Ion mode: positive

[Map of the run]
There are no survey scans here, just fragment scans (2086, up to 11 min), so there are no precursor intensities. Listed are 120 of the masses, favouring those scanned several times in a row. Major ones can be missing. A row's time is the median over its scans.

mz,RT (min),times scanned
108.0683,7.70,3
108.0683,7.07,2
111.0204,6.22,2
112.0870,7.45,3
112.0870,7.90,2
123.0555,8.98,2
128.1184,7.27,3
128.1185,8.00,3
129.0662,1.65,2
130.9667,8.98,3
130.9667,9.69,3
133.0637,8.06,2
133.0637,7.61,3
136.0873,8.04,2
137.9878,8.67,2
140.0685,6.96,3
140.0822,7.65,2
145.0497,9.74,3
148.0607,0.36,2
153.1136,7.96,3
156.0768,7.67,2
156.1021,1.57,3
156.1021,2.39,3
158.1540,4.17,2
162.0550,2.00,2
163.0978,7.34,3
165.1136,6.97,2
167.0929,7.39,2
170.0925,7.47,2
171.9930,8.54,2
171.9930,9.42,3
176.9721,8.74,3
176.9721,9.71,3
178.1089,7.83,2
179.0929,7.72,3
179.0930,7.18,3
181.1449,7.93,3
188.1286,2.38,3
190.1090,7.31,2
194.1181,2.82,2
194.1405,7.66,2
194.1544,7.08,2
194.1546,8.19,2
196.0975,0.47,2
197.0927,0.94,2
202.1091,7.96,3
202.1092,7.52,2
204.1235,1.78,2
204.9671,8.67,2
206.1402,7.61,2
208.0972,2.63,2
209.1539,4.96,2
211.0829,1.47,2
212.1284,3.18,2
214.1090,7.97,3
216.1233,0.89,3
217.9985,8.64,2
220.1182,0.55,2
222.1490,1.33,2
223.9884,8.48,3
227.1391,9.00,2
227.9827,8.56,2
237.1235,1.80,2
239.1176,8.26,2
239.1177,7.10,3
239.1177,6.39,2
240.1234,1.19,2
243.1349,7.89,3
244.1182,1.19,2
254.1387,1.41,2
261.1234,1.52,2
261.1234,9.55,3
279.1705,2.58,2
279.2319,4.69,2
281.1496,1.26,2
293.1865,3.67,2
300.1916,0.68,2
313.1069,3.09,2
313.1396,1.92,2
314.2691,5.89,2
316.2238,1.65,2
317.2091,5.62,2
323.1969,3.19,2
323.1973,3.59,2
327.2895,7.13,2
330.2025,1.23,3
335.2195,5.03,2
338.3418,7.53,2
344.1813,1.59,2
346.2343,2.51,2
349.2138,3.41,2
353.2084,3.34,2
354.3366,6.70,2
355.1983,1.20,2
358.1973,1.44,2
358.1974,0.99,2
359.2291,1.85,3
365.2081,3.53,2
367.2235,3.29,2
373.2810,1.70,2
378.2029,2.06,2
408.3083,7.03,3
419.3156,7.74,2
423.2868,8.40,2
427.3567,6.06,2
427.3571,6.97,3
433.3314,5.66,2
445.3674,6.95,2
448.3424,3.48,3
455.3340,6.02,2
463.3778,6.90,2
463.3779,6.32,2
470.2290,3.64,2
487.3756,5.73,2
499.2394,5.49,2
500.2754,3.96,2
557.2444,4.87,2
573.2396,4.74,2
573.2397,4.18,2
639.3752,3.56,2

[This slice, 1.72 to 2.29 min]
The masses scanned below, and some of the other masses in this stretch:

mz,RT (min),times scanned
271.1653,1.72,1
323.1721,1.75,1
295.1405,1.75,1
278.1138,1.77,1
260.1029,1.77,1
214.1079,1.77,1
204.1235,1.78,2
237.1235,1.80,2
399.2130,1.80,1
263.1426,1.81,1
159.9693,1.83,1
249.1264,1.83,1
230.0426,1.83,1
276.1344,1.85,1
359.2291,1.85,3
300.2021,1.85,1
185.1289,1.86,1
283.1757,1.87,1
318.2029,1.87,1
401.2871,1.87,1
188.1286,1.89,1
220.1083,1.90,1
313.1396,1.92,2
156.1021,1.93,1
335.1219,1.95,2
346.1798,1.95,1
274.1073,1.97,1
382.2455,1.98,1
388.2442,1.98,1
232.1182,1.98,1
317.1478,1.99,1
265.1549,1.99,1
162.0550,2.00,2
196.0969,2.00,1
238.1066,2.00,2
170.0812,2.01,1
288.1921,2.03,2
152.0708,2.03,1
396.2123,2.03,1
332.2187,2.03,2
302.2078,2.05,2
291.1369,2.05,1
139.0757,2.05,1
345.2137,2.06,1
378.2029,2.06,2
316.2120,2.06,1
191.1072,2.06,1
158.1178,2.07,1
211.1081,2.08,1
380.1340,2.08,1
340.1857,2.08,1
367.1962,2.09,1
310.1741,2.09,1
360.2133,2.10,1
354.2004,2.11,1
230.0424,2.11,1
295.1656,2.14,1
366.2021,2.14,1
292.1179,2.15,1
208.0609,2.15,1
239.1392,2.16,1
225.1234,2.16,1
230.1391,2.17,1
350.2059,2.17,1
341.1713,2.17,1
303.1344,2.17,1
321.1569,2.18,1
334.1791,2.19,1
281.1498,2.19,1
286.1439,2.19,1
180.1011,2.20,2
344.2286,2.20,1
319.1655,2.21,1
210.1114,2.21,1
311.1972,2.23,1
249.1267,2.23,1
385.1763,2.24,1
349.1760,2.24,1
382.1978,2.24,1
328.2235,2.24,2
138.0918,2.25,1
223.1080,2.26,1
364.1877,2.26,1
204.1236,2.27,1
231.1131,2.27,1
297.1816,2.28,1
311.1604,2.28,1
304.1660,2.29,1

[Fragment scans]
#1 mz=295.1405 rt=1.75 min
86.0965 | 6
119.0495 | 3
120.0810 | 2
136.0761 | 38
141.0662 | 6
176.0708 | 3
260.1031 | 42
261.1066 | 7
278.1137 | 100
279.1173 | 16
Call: Likely formula C13H15N3O4 ([M+NH4]+, ion C13H19N4O4+).
Annotated peaks: m/z 86.0965 C5H12N+; m/z 136.0761 C8H10NO+ loss of C5H9N3O3; m/z 141.0662 C6H9N2O2+ loss of C7H10N2O2; m/z 260.1031 C13H14N3O3+ loss of H2O + NH3; m/z 278.1137 C13H16N3O4+ loss of NH3

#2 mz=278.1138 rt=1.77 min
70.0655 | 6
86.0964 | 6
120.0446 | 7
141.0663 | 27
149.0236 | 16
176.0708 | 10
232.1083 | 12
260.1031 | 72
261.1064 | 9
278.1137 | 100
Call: Elutes with scan 1, and together they fit one molecule, C13H15N3O4, as [M+NH4]+ there and [M+H]+ here. The ion is then C13H16N3O4+.
Annotated peaks: m/z 70.0655 C4H8N+; m/z 86.0964 C5H12N+ loss of C8H4N2O4; m/z 120.0446 C7H6NO+ loss of C6H10N2O3; m/z 141.0663 C6H9N2O2+ loss of C7H7NO2; m/z 149.0236 C8H5O3+ loss of C5H11N3O; m/z 176.0708 C10H10NO2+ loss of C3H6N2O2; m/z 232.1083 C12H14N3O2+ loss of CH2O2; m/z 260.1031 C13H14N3O3+ loss of H2O; m/z 278.1137 C13H16N3O4+ (precursor)

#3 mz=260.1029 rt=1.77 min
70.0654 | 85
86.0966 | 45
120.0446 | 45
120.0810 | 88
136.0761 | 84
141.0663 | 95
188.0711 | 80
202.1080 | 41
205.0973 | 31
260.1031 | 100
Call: Composition C13H14N3O3+; not identified further. Another ion of the same compound would help confirm this.
Annotated peaks: m/z 70.0654 C4H8N+ loss of C9H6N2O3; m/z 120.0446 C7H6NO+ loss of C6H8N2O2; m/z 120.0810 C8H10N+ loss of C5H4N2O3; m/z 136.0761 C8H10NO+ loss of C5H4N2O2; m/z 141.0663 C6H9N2O2+ loss of C7H5NO; m/z 188.0711 C11H10NO2+ loss of C2H4N2O; m/z 205.0973 C11H13N2O2+ loss of C2HNO; m/z 260.1031 C13H14N3O3+ (precursor)

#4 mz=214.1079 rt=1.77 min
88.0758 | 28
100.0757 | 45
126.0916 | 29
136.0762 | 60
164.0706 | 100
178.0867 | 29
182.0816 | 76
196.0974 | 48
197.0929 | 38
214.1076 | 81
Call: Likely formula C10H15NO4 ([M+H]+, ion C10H16NO4+).
Annotated peaks: m/z 88.0758 C4H10NO+ loss of C6H6O3; m/z 100.0757 C5H10NO+ loss of C5H6O3; m/z 126.0916 C7H12NO+ loss of C3H4O3; m/z 136.0762 C8H10NO+ loss of C2H6O3; m/z 164.0706 C9H10NO2+; m/z 178.0867 C10H12NO2+ loss of 2 H2O; m/z 182.0816 C9H12NO3+ loss of CH4O; m/z 196.0974 C10H14NO3+ loss of H2O; m/z 214.1076 C10H16NO4+ (precursor)

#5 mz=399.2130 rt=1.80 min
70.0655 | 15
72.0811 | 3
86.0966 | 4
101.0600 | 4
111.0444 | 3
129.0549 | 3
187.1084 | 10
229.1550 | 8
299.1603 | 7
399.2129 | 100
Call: Candidate ion formulas, none certain: C19H31N2O7+, score 0.61. The first would be C19H30N2O7 as [M+H]+. Under C19H31N2O7+: peaks explained: 299.1603 C14H23N2O5+, 229.1550 C11H21N2O3+, 187.1084 C8H15N2O3+, 129.0549 C6H9O3+, 111.0444 C6H7O2+, 101.0600 C5H9O2+, 86.0966 C5H12N+, 72.0811 C4H10N+, 70.0655 C4H8N+.

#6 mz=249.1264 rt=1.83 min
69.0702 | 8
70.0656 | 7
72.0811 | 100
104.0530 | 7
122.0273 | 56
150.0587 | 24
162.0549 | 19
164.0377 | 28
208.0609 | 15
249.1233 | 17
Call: Likely formula C10H20N2O3S ([M+H]+, ion C10H21N2O3S+). Likely class: Carboxylic acids and derivatives.
Ranked candidates for C10H20N2O3S [M+H]+: CSCCC(NC(=O)C(N)C(C)C)C(=O)O (0.28); not listed (0.72)
Annotated peaks: m/z 69.0702 C5H9+ loss of C5H12N2O3S; m/z 70.0656 C4H8N+ loss of C6H13NO3S; m/z 72.0811 C4H10N+ loss of C6H11NO3S; m/z 104.0530 C4H10NS+ loss of C6H11NO3; m/z 122.0273 C3H8NO2S+ loss of C7H13NO; m/z 150.0587 C5H12NO2S+ loss of C5H9NO; m/z 164.0377 C5H10NO3S+ loss of C5H11N

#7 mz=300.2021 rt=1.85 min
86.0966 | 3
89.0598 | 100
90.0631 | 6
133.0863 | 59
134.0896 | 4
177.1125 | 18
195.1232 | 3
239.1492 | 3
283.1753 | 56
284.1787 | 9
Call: Best structure, with high confidence: Hexaethylene glycol, OCCOCCOCCOCCOCCOCCO (C12H26O7, [M+NH4]+). Likely class: Organooxygen compounds.
Ranked candidates for C12H26O7 [M+NH4]+: Hexaethylene glycol, OCCOCCOCCOCCOCCOCCO (0.94); not listed (0.06)
Annotated peaks: m/z 89.0598 C4H9O2+; m/z 133.0863 C6H13O3+; m/z 283.1753 C12H27O7+ loss of NH3

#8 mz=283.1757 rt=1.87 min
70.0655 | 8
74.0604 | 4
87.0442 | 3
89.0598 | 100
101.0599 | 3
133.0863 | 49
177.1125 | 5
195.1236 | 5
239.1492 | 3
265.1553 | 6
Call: Comes out with scan 7, and the two masses fit one molecule, C12H26O7, as [M+NH4]+ there and [M+H]+ here. Formula C12H26O7, ion [M+H]+. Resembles Hexaethylene glycol (OCCOCCOCCOCCOCCOCCO) but not peak for peak; possibly an isomer. Belongs to Organic oxygen compounds / Organooxygen compounds.
Annotated peaks: m/z 87.0442 C4H7O2+; m/z 89.0598 C4H9O2+ loss of C8H18O5; m/z 133.0863 C6H13O3+ loss of C6H14O4; m/z 177.1125 C8H17O4+ loss of C4H10O3; m/z 195.1236 C8H19O5+ loss of C4H8O2; m/z 239.1492 C10H23O6+ loss of C2H4O

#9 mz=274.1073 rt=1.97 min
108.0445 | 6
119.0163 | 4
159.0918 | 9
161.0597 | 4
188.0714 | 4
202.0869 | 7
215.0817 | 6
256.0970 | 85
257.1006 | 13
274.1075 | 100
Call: Likely formula C15H15NO4 ([M+H]+, ion C15H16NO4+).
Annotated peaks: m/z 108.0445 C6H6NO+ loss of C9H10O3; m/z 161.0597 C10H9O2+ loss of C5H7NO2; m/z 188.0714 C11H10NO2+ loss of C4H6O2; m/z 202.0869 C12H12NO2+ loss of C3H4O2; m/z 256.0970 C15H14NO3+ loss of H2O; m/z 274.1075 C15H16NO4+ (precursor)

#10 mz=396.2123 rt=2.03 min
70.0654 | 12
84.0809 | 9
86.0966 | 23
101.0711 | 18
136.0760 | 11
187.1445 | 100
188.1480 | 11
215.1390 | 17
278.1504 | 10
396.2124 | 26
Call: Likely formula C19H29N3O6 ([M+H]+, ion C19H30N3O6+). Likely class: Polypeptides.
Ranked candidates for C19H29N3O6 [M+H]+: Thr-Leu-Tyr, CC(C)CC(NC(=O)C(N)C(C)O)C(=O)NC(Cc1ccc(O)cc1)C(=O)O (0.27); Thr-Ile-Tyr, CCC(C)C(NC(=O)C(N)C(C)O)C(=O)NC(Cc1ccc(O)cc1)C(=O)O (0.11); not listed (0.62)
Annotated peaks: m/z 70.0654 C4H8N+; m/z 84.0809 C5H10N+; m/z 86.0966 C5H12N+; m/z 101.0711 C4H9N2O+; m/z 136.0760 C8H10NO+; m/z 187.1445 C9H19N2O2+; m/z 215.1390 C10H19N2O3+ loss of C9H11NO3; m/z 278.1504 C14H20N3O3+ loss of C5H10O3; m/z 396.2124 C19H30N3O6+ (precursor)

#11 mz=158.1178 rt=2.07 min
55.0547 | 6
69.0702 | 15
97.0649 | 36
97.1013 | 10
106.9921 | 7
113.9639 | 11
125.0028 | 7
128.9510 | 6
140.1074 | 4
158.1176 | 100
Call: Composition C8H16NO2+; not identified further.
Annotated peaks: m/z 55.0547 C4H7+ loss of C4H9NO2; m/z 69.0702 C5H9+ loss of C3H7NO2; m/z 97.0649 C6H9O+ loss of C2H7NO; m/z 97.1013 C7H13+ loss of CH3NO2; m/z 140.1074 C8H14NO+ loss of H2O; m/z 158.1176 C8H16NO2+ (precursor)

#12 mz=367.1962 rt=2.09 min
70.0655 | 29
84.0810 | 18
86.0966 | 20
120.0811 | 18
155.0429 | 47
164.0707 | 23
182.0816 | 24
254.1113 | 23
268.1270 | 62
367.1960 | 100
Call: Likely formula C15H28N4O5 ([M+Na]+, ion C15H28N4NaO5+). This scan alone may not settle the call.
Annotated peaks: m/z 70.0655 C4H8N+; m/z 84.0810 C5H10N+; m/z 86.0966 C5H12N+; m/z 120.0811 C8H10N+; m/z 155.0429 C4H8N2NaO3+; m/z 164.0707 C9H10NO2+; m/z 182.0816 C9H12NO3+ loss of C6H16N3NaO2; m/z 254.1113 C9H17N3NaO4+ loss of C6H11NO; m/z 268.1270 C10H19N3NaO4+ loss of C5H9NO; m/z 367.1960 C15H28N4NaO5+ (precursor)

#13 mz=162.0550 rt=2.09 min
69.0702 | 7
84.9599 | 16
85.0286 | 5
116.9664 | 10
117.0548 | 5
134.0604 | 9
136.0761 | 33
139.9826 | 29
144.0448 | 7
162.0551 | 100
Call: Likely formula C9H7NO2 ([M+H]+, ion C9H8NO2+).

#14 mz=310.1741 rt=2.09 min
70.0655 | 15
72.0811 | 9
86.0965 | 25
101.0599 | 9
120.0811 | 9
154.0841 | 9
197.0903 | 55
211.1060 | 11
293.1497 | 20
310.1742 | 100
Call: Likely formula C13H25N3O4 ([M+Na]+, ion C13H25N3NaO4+).
Annotated peaks: m/z 70.0655 C4H8N+; m/z 72.0811 C4H10N+; m/z 86.0965 C5H12N+; m/z 101.0599 C5H9O2+; m/z 120.0811 C8H10N+; m/z 154.0841 C6H13NNaO2+ loss of C7H12N2O2; m/z 197.0903 C7H14N2NaO3+ loss of C6H11NO; m/z 211.1060 C8H16N2NaO3+ loss of C5H9NO; m/z 310.1742 C13H25N3NaO4+ (precursor)

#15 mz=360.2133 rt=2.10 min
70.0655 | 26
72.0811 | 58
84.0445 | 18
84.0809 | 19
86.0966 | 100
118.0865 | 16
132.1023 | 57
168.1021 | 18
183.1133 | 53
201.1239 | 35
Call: Likely formula C16H29N3O6 ([M+H]+, ion C16H30N3O6+). This scan alone may not settle the call.
Ranked candidates for C16H29N3O6 [M+H]+: Glu-Ile-Val, CCC(C)C(NC(=O)C(N)CCC(=O)O)C(=O)NC(C(=O)O)C(C)C (0.28); Glu-Leu-Val, CC(C)CC(NC(=O)C(N)CCC(=O)O)C(=O)NC(C(=O)O)C(C)C (0.07); not listed (0.65)
Annotated peaks: m/z 70.0655 C4H8N+; m/z 72.0811 C4H10N+; m/z 84.0445 C4H6NO+; m/z 84.0809 C5H10N+; m/z 86.0966 C5H12N+; m/z 118.0865 C5H12NO2+; m/z 132.1023 C6H14NO2+; m/z 168.1021 C9H14NO2+ loss of C7H16N2O4; m/z 183.1133 C9H15N2O2+ loss of C7H15NO4; m/z 201.1239 C9H17N2O3+ loss of C7H13NO3

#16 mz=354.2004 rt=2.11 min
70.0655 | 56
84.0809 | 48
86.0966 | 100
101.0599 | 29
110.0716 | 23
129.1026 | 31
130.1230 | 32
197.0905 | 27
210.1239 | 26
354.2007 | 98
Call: Likely formula C15H29N3O5 ([M+Na]+, ion C15H29N3NaO5+). Another ion of the same compound would help confirm this.
Annotated peaks: m/z 70.0655 C4H8N+; m/z 84.0809 C5H10N+; m/z 86.0966 C5H12N+; m/z 101.0599 C5H9O2+; m/z 110.0716 C5H8N3+; m/z 129.1026 C6H13N2O+; m/z 130.1230 C7H16NO+; m/z 197.0905 C7H14N2NaO3+ loss of C8H15NO2; m/z 210.1239 C10H16N3O2+; m/z 354.2007 C15H29N3NaO5+ (precursor)

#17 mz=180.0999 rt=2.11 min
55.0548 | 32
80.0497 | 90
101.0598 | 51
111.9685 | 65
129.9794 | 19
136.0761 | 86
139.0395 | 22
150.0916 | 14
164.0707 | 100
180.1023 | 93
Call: Small ions: 136.0761 C8H10NO+, 101.0598 C5H9O2+, 55.0548 C4H7+.

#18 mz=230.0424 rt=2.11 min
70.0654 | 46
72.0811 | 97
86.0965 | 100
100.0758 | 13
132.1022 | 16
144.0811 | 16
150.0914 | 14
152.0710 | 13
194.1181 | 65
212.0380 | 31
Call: Composition C10H9NNaO4+; not identified further. Another ion of the same compound would help confirm this. Much of the strong signal is not assigned to this ion.

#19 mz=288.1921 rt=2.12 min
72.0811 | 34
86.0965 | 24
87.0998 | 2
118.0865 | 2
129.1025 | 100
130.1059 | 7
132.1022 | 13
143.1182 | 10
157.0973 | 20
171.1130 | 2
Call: Comes out with scan 14, and the two masses fit one molecule, C13H25N3O4, as [M+Na]+ there and [M+H]+ here. The ion is then C13H26N3O4+.
Annotated peaks: m/z 72.0811 C4H10N+; m/z 86.0965 C5H12N+; m/z 129.1025 C6H13N2O+ loss of C7H13NO3; m/z 132.1022 C6H14NO2+ loss of C7H12N2O2; m/z 143.1182 C7H15N2O+ loss of C6H11NO3

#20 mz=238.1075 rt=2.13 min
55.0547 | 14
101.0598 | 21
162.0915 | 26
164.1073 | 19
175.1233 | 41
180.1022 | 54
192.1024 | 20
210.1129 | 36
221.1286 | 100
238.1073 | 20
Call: Tentative composition C12H16NO4+.
Annotated peaks: m/z 55.0547 C4H7+ loss of C8H9NO4; m/z 101.0598 C5H9O2+ loss of C7H7NO2; m/z 162.0915 C10H12NO+ loss of C2H4O3; m/z 164.1073 C10H14NO+ loss of C2H2O3; m/z 180.1022 C10H14NO2+ loss of C2H2O2; m/z 192.1024 C11H14NO2+ loss of CH2O2; m/z 210.1129 C11H16NO3+ loss of CO; m/z 238.1073 C12H16NO4+ (precursor)

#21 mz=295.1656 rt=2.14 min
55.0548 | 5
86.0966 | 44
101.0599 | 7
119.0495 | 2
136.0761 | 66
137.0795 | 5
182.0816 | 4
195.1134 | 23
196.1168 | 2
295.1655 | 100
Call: Likely formula C15H22N2O4 ([M+H]+, ion C15H23N2O4+). Likely class: Carboxylic acids and derivatives.
Ranked candidates for C15H22N2O4 [M+H]+: H-Tyr-Ile-OH, CCC(C)C(NC(=O)C(N)Cc1ccc(O)cc1)C(=O)O (0.15); H-Tyr-Leu-OH, CC(C)CC(NC(=O)C(N)Cc1ccc(O)cc1)C(=O)O (0.09); not listed (0.76)
Annotated peaks: m/z 55.0548 C4H7+; m/z 86.0966 C5H12N+; m/z 101.0599 C5H9O2+ loss of C10H14N2O2; m/z 136.0761 C8H10NO+ loss of C7H13NO3; m/z 182.0816 C9H12NO3+ loss of C6H11NO; m/z 195.1134 C10H15N2O2+ loss of C5H8O2; m/z 295.1655 C15H23N2O4+ (precursor)

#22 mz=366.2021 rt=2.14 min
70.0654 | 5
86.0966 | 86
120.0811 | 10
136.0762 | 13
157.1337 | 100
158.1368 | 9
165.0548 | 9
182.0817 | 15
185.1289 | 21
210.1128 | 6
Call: Likely formula C18H27N3O5 ([M+H]+, ion C18H28N3O5+). Likely class: Polypeptides.
Ranked candidates for C18H27N3O5 [M+H]+: Ile-Ala-Tyr, CCC(C)C(N)C(=O)NC(C)C(=O)NC(Cc1ccc(O)cc1)C(=O)O (0.17); Ala-Ile-Tyr, CCC(C)C(NC(=O)C(C)N)C(=O)NC(Cc1ccc(O)cc1)C(=O)O (0.10); Leu-Ala-Tyr, CC(C)CC(N)C(=O)NC(C)C(=O)NC(Cc1ccc(O)cc1)C(=O)O (0.06); not listed (0.67)
Annotated peaks: m/z 70.0654 C4H8N+; m/z 86.0966 C5H12N+; m/z 120.0811 C8H10N+; m/z 136.0762 C8H10NO+; m/z 157.1337 C8H17N2O+; m/z 165.0548 C9H9O3+; m/z 182.0817 C9H12NO3+ loss of C9H16N2O2; m/z 185.1289 C9H17N2O2+ loss of C9H11NO3; m/z 210.1128 C11H16NO3+ loss of C7H12N2O2

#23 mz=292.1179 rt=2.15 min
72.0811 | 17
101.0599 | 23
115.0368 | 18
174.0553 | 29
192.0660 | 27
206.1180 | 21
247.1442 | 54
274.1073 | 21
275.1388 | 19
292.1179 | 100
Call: Composition C15H18NO5+; not identified further. This scan alone may not settle the call.
Annotated peaks: m/z 72.0811 C4H10N+; m/z 101.0599 C5H9O2+ loss of C10H9NO3; m/z 174.0553 C10H8NO2+ loss of C5H10O3; m/z 192.0660 C10H10NO3+ loss of C5H8O2; m/z 206.1180 C12H16NO2+ loss of C3H2O3; m/z 274.1073 C15H16NO4+ loss of H2O; m/z 292.1179 C15H18NO5+ (precursor)

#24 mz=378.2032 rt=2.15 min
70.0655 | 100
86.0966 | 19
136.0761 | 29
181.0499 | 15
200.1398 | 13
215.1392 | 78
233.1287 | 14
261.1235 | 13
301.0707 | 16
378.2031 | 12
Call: [M+H]+ of C19H27N3O5; a weak lead is Tyr-Pro-Val, CC(C)C(NC(=O)C1CCCN1C(=O)C(N)Cc1ccc(O)cc1)C(=O)O or something close to it.
Annotated peaks: m/z 70.0655 C4H8N+; m/z 86.0966 C5H12N+; m/z 136.0761 C8H10NO+; m/z 181.0499 C9H9O4+ loss of C10H19N3O; m/z 200.1398 C9H18N3O2+ loss of C10H10O3; m/z 215.1392 C10H19N2O3+ loss of C9H9NO2; m/z 233.1287 C13H17N2O2+ loss of C6H11NO3; m/z 261.1235 C14H17N2O3+ loss of C5H11NO2; m/z 378.2031 C19H28N3O5+ (precursor)

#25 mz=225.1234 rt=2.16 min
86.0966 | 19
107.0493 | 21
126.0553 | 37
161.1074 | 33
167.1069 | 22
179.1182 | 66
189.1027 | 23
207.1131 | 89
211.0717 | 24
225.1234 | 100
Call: Composition C11H17N2O3+; not identified further. This scan alone may not settle the call.
Annotated peaks: m/z 86.0966 C5H12N+ loss of C6H5NO3; m/z 107.0493 C7H7O+ loss of C4H10N2O2; m/z 126.0553 C6H8NO2+ loss of C5H9NO; m/z 161.1074 C10H13N2+ loss of CH2O2 + H2O; m/z 167.1069 C10H15O2+ loss of CH2N2O; m/z 179.1182 C10H15N2O+ loss of CH2O2; m/z 189.1027 C11H13N2O+ loss of 2 H2O; m/z 207.1131 C11H15N2O2+ loss of H2O; m/z 225.1234 C11H17N2O3+ (precursor)

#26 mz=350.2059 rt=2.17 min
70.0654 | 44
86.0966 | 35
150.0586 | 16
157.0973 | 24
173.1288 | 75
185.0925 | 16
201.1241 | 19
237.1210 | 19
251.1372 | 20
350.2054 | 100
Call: [M+Na]+ of C16H29N3O4; a weak lead is CCC(C)C(NC(=O)C1CCCN1C(=O)C(N)C(C)C)C(=O)O or something close to it. Another ion of the same compound would help confirm this.
Annotated peaks: m/z 70.0654 C4H8N+; m/z 86.0966 C5H12N+; m/z 157.0973 C7H13N2O2+ loss of C9H16NNaO2; m/z 173.1288 C8H17N2O2+ loss of C8H12NNaO2; m/z 185.0925 C8H13N2O3+ loss of C8H16NNaO; m/z 201.1241 C9H17N2O3+ loss of C7H12NNaO; m/z 237.1210 C10H18N2NaO3+ loss of C6H11NO; m/z 251.1372 C11H20N2NaO3+ loss of C5H9NO; m/z 350.2054 C16H29N3NaO4+ (precursor)

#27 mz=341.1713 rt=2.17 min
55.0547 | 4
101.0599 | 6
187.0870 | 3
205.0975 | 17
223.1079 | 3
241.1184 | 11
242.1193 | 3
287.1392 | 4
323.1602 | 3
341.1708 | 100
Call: Likely formula C16H24N2O6 ([M+H]+, ion C16H25N2O6+).
Annotated peaks: m/z 55.0547 C4H7+; m/z 101.0599 C5H9O2+; m/z 187.0870 C11H11N2O+; m/z 205.0975 C11H13N2O2+ loss of C5H12O4; m/z 223.1079 C11H15N2O3+ loss of C5H10O3; m/z 241.1184 C11H17N2O4+ loss of C5H8O2; m/z 287.1392 C16H19N2O3+ loss of 3 H2O; m/z 323.1602 C16H23N2O5+ loss of H2O; m/z 341.1708 C16H25N2O6+ (precursor)

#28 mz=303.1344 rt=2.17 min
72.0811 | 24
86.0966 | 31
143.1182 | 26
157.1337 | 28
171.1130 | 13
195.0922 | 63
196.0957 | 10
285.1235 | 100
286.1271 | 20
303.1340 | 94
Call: Tentatively Aspergillspin B, OCC(O)C(O)CC(O)c1nccc2c1[nH]c1ccccc12 (C16H18N2O4, [M+H]+).
Ranked candidates for C16H18N2O4 [M+H]+: Aspergillspin B, OCC(O)C(O)CC(O)c1nccc2c1[nH]c1ccccc12 (0.62); not listed (0.38)
Annotated peaks: m/z 72.0811 C4H10N+; m/z 86.0966 C5H12N+; m/z 171.1130 C8H15N2O2+ loss of C8H4O2; m/z 195.0922 C13H11N2+ loss of C3H8O4; m/z 285.1235 C16H17N2O3+ loss of H2O; m/z 303.1340 C16H19N2O4+ (precursor)

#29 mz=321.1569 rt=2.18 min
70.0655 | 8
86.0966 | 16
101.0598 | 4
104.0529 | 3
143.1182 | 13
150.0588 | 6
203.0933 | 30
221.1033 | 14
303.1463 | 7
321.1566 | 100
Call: Losses from the precursor: H2O to 303.1463. Small ions: 143.1182 C7H15N2O+, 101.0598 C5H9O2+, 86.0966 C5H12N+, 70.0655 C4H8N+.

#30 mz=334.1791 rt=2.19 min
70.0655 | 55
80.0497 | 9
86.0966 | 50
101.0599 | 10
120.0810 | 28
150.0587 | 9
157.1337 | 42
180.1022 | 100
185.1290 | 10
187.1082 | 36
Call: Likely formula C14H27N3O4S ([M+H]+, ion C14H28N3O4S+).
Annotated peaks: m/z 70.0655 C4H8N+; m/z 80.0497 C5H6N+; m/z 86.0966 C5H12N+; m/z 101.0599 C5H9O2+; m/z 120.0810 C8H10N+; m/z 150.0587 C5H12NO2S+ loss of C9H16N2O2; m/z 157.1337 C8H17N2O+ loss of C6H11NO3S; m/z 180.1022 C10H14NO2+; m/z 185.1290 C9H17N2O2+ loss of C5H11NO2S; m/z 187.1082 C8H15N2O3+ loss of C6H13NOS

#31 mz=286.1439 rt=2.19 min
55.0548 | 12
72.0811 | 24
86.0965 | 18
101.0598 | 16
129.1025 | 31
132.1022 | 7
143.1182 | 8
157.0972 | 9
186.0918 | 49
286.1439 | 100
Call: Composition C17H20NO3+; not identified further.
Annotated peaks: m/z 55.0548 C4H7+; m/z 72.0811 C4H10N+; m/z 86.0965 C5H12N+; m/z 101.0598 C5H9O2+ loss of C12H11NO; m/z 132.1022 C6H14NO2+ loss of C11H6O; m/z 186.0918 C12H12NO+ loss of C5H8O2; m/z 286.1439 C17H20NO3+ (precursor)

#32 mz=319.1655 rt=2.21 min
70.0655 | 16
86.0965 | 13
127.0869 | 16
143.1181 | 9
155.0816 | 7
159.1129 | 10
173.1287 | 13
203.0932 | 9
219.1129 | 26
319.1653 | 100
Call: Likely formula C17H22N2O4 ([M+H]+, ion C17H23N2O4+). This scan alone may not settle the call.
Annotated peaks: m/z 70.0655 C4H8N+; m/z 86.0965 C5H12N+; m/z 127.0869 C6H11N2O+ loss of C11H12O3; m/z 143.1181 C7H15N2O+ loss of C10H8O3; m/z 155.0816 C7H11N2O2+ loss of C10H12O2; m/z 159.1129 C7H15N2O2+ loss of C10H8O2; m/z 173.1287 C8H17N2O2+ loss of C9H6O2; m/z 219.1129 C12H15N2O2+ loss of C5H8O2; m/z 319.1653 C17H23N2O4+ (precursor)

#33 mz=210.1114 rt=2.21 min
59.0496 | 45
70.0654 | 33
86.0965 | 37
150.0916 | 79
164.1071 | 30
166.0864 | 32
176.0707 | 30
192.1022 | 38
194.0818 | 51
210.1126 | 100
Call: Likely formula C11H15NO3 ([M+H]+, ion C11H16NO3+).
Annotated peaks: m/z 59.0496 C3H7O+ loss of C8H9NO2; m/z 70.0654 C4H8N+ loss of C7H8O3; m/z 86.0965 C5H12N+ loss of C6H4O3; m/z 150.0916 C9H12NO+ loss of C2H4O2; m/z 164.1071 C10H14NO+ loss of CH2O2; m/z 166.0864 C9H12NO2+ loss of C2H4O; m/z 176.0707 C10H10NO2+; m/z 192.1022 C11H14NO2+ loss of H2O; m/z 194.0818 C10H12NO3+ loss of CH4; m/z 210.1126 C11H16NO3+ (precursor)

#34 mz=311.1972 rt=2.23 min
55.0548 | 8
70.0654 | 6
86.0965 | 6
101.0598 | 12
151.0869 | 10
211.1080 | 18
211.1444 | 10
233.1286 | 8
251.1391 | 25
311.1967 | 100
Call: Tentative composition C16H27N2O4+. The call may need more than this one scan.
Annotated peaks: m/z 55.0548 C4H7+; m/z 70.0654 C4H8N+; m/z 86.0965 C5H12N+; m/z 101.0598 C5H9O2+; m/z 151.0869 C8H11N2O+ loss of C8H16O3; m/z 211.1080 C10H15N2O3+ loss of C6H12O; m/z 211.1444 C11H19N2O2+ loss of C5H8O2; m/z 233.1286 C13H17N2O2+; m/z 251.1391 C13H19N2O3+ loss of C3H8O; m/z 311.1967 C16H27N2O4+ (precursor)

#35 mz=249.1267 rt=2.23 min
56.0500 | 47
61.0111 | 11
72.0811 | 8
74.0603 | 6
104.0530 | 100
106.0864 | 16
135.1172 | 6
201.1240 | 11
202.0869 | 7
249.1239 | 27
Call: Composition C10H21N2O3S+; not identified further. Likely class: Carboxylic acids and derivatives.
Annotated peaks: m/z 56.0500 C3H6N+ loss of C7H15NO3S; m/z 61.0111 C2H5S+ loss of C8H16N2O3; m/z 72.0811 C4H10N+ loss of C6H11NO3S; m/z 74.0603 C3H8NO+ loss of C7H13NO2S; m/z 104.0530 C4H10NS+ loss of C6H11NO3; m/z 106.0864 C4H12NO2+ loss of C6H9NOS; m/z 135.1172 C10H15+; m/z 201.1240 C9H17N2O3+ loss of CH4S

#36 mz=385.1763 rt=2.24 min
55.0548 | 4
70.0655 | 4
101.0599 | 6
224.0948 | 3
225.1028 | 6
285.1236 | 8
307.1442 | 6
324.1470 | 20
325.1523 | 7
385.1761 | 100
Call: Likely formula C21H24N2O5 ([M+H]+, ion C21H25N2O5+). This scan alone may not settle the call.
Ranked candidates for C21H21NO5 [M+NH4]+: (4-oxo-3-phenoxychromen-7-yl) 2-amino-3-methylpentanoate, CCC(C)C(N)C(=O)Oc1ccc2c(=O)c(Oc3ccccc3)coc2c1 (0.11); not listed (0.89)
Annotated peaks: m/z 55.0548 C4H7+; m/z 70.0655 C4H8N+; m/z 101.0599 C5H9O2+; m/z 224.0948 C14H12N2O+•; m/z 225.1028 C14H13N2O+ loss of C7H12O4; m/z 285.1236 C16H17N2O3+ loss of C5H8O2; m/z 307.1442 C19H19N2O2+ loss of C2H6O3; m/z 324.1470 C19H20N2O3+•; m/z 385.1761 C21H25N2O5+ (precursor)

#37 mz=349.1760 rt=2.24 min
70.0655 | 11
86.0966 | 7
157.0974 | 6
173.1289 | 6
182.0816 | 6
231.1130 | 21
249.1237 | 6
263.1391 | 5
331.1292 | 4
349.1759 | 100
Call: Tentative composition C18H25N2O5+.
Annotated peaks: m/z 70.0655 C4H8N+; m/z 86.0966 C5H12N+; m/z 157.0974 C7H13N2O2+ loss of C11H12O3; m/z 173.1289 C8H17N2O2+ loss of C10H8O3; m/z 182.0816 C9H12NO3+ loss of C9H13NO2; m/z 231.1130 C13H15N2O2+ loss of C5H10O3; m/z 249.1237 C13H17N2O3+ loss of C5H8O2; m/z 263.1391 C14H19N2O3+ loss of C4H6O2; m/z 349.1759 C18H25N2O5+ (precursor)

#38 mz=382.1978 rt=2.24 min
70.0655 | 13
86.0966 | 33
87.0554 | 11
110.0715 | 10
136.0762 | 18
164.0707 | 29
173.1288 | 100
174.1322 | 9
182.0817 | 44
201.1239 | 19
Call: Likely formula C18H27N3O6 ([M+H]+, ion C18H28N3O6+). Likely class: Polypeptides.
Annotated peaks: m/z 70.0655 C4H8N+; m/z 86.0966 C5H12N+; m/z 87.0554 C3H7N2O+; m/z 110.0715 C5H8N3+; m/z 136.0762 C8H10NO+; m/z 164.0707 C9H10NO2+; m/z 173.1288 C8H17N2O2+; m/z 182.0817 C9H12NO3+; m/z 201.1239 C9H17N2O3+ loss of C9H11NO3

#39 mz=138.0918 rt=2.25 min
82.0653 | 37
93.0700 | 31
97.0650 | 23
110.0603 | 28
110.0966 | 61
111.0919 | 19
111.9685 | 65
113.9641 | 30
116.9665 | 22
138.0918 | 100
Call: Tentative composition C8H12NO+.
Annotated peaks: m/z 82.0653 C5H8N+ loss of C3H4O; m/z 93.0700 C7H9+ loss of CH3NO; m/z 97.0650 C6H9O+ loss of C2H3N; m/z 110.0603 C6H8NO+ loss of C2H4; m/z 110.0966 C7H12N+ loss of CO; m/z 138.0918 C8H12NO+ (precursor)

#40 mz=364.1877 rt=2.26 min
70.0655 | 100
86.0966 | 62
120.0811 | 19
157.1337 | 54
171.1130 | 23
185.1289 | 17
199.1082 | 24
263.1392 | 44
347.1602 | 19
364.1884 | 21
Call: Likely Thr-Pro-Phe, CC(O)C(N)C(=O)N1CCCC1C(=O)NC(Cc1ccccc1)C(=O)O or a close isomer (C18H25N3O5, [M+H]+). Likely class: Polypeptides.
Annotated peaks: m/z 70.0655 C4H8N+; m/z 86.0966 C5H12N+; m/z 120.0811 C8H10N+; m/z 157.1337 C8H17N2O+; m/z 171.1130 C8H15N2O2+ loss of C10H11NO3; m/z 185.1289 C9H17N2O2+ loss of C9H9NO3; m/z 199.1082 C9H15N2O3+ loss of C9H11NO2; m/z 263.1392 C14H19N2O3+ loss of C4H7NO2; m/z 347.1602 C18H23N2O5+ loss of NH3; m/z 364.1884 C18H26N3O5+ (precursor)

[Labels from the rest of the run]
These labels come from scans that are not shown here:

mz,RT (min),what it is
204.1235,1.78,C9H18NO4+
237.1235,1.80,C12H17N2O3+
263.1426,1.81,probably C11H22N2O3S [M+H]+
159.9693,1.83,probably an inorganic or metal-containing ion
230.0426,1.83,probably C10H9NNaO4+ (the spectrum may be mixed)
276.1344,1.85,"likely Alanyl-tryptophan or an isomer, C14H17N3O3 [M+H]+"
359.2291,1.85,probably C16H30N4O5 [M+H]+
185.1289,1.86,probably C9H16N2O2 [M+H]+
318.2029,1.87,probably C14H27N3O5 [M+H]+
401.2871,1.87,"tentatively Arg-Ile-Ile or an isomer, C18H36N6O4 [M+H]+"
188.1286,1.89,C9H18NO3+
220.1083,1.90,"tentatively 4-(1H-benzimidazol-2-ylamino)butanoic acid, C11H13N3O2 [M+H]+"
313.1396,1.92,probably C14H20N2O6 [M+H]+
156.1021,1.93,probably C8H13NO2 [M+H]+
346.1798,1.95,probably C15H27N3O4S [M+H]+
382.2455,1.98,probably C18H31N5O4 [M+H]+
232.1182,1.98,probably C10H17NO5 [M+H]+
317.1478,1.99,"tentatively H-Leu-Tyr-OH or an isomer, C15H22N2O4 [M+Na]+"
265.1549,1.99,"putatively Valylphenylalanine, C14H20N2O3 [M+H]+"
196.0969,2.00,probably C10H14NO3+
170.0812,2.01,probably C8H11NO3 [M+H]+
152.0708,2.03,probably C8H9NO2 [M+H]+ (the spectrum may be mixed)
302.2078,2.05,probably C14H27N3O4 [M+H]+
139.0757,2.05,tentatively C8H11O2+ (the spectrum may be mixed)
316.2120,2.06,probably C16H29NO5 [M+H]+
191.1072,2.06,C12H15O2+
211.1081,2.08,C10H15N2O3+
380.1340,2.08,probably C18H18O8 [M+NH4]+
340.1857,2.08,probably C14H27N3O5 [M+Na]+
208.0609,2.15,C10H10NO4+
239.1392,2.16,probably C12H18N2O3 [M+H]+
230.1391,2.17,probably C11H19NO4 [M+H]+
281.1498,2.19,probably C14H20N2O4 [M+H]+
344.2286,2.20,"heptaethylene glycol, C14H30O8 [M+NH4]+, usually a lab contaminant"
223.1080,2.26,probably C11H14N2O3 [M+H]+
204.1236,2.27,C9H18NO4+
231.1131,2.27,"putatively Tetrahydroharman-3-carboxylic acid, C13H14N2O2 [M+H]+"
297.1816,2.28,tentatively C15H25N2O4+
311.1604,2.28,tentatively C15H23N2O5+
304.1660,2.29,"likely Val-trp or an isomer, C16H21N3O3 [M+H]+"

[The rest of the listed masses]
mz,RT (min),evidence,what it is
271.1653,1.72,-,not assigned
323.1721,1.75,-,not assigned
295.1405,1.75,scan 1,probably C13H15N3O4 [M+NH4]+
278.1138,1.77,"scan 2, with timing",probably [M+H]+ of the molecule that gives 295.1405 (C13H15N3O4)
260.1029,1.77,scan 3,probably C13H14N3O3+
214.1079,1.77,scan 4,probably C10H15NO4 [M+H]+
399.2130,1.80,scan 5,not assigned
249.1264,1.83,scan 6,probably C10H20N2O3S [M+H]+
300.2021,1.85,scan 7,"Hexaethylene glycol, C12H26O7 [M+NH4]+, usually a lab contaminant"
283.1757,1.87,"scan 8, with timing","probably [M+H]+ of the molecule that gives 300.2021 (Hexaethylene glycol), usually a lab contaminant"
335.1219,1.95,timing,probably [M+Na]+ of the molecule that gives 313.1396 (C14H20N2O6)
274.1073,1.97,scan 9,probably C15H15NO4 [M+H]+
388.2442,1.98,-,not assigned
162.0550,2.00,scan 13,probably C9H7NO2 [M+H]+
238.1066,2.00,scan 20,tentatively C12H16NO4+
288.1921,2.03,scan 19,probably C13H25N3O4 [M+H]+
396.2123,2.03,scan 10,probably C19H29N3O6 [M+H]+
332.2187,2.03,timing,probably [M+H]+ of the molecule that gives 354.2004 (C15H29N3O5)
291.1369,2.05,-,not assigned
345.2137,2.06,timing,probably [M+H]+ of the molecule that gives 367.1962 (C15H28N4O5)
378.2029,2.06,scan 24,"tentatively Tyr-Pro-Val or an isomer, C19H27N3O5 [M+H]+"
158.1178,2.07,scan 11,C8H16NO2+
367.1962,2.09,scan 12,probably C15H28N4O5 [M+Na]+
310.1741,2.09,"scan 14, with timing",probably [M+Na]+ of the molecule that gives 288.1921 (C13H25N3O4)
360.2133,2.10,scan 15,probably C16H29N3O6 [M+H]+
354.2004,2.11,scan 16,probably C15H29N3O5 [M+Na]+
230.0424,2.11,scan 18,probably C10H9NNaO4+ (the spectrum may be mixed)
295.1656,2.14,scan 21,probably C15H22N2O4 [M+H]+
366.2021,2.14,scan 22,probably C18H27N3O5 [M+H]+
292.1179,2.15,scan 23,probably C15H18NO5+
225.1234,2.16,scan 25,probably C11H17N2O3+
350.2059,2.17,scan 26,"tentatively CCC(C)C(NC(=O)C1CCCN1C(=O)C(N)C(C)C)C(=O)O or an isomer, C16H29N3O4 [M+Na]+"
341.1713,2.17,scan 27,probably C16H24N2O6 [M+H]+
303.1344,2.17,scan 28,"tentatively Aspergillspin B, C16H18N2O4 [M+H]+"
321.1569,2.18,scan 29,not assigned
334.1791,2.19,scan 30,probably C14H27N3O4S [M+H]+
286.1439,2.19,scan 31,C17H20NO3+
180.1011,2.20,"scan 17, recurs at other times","not assigned (perhaps background, or a peak's tail)"
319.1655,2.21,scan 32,probably C17H22N2O4 [M+H]+
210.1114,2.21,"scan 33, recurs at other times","probably C11H15NO3 [M+H]+ (perhaps background, or a peak's tail)"
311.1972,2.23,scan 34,tentatively C16H27N2O4+
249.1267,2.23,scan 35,C10H21N2O3S+
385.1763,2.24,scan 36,probably C21H24N2O5 [M+H]+
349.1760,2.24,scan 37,tentatively C18H25N2O5+
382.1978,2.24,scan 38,probably C18H27N3O6 [M+H]+
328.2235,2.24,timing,probably [M+H]+ of the molecule that gives 350.2059 (tentatively CCC(C)C(NC(=O)C1CCCN1C(=O)C(N)C(C)C)C(=O)O or an isomer)
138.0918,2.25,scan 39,tentatively C8H12NO+
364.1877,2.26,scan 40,"likely Thr-Pro-Phe or an isomer, C18H25N3O5 [M+H]+"

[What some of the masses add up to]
- At 1.75 min, 2 masses probably come from one molecule, C13H15N3O4: 295.1405 [M+NH4]+ and 278.1138 [M+H]+.
- At 1.85 min, 2 masses probably come from one molecule, Hexaethylene glycol (C12H26O7), usually a lab contaminant: 300.2021 [M+NH4]+ and 283.1757 [M+H]+.
- At 1.92 min, 2 masses probably come from one molecule, C14H20N2O6: 313.1396 [M+H]+ and 335.1219 [M+Na]+.
- At 2.03 min, 2 masses probably come from one molecule, C13H25N3O4: 288.1921 [M+H]+ and 310.1741 [M+Na]+.
- At 2.09 min, 2 masses probably come from one molecule, C15H28N4O5: 367.1962 [M+Na]+ and 345.2137 [M+H]+.
- At 2.11 min, 2 masses probably come from one molecule, C15H29N3O5: 354.2004 [M+Na]+ and 332.2187 [M+H]+.
- At 2.17 min, 2 masses probably come from one molecule, tentatively CCC(C)C(NC(=O)C1CCCN1C(=O)C(N)C(C)C)C(=O)O or an isomer (C16H29N3O4): 350.2059 [M+Na]+ and 328.2235 [M+H]+.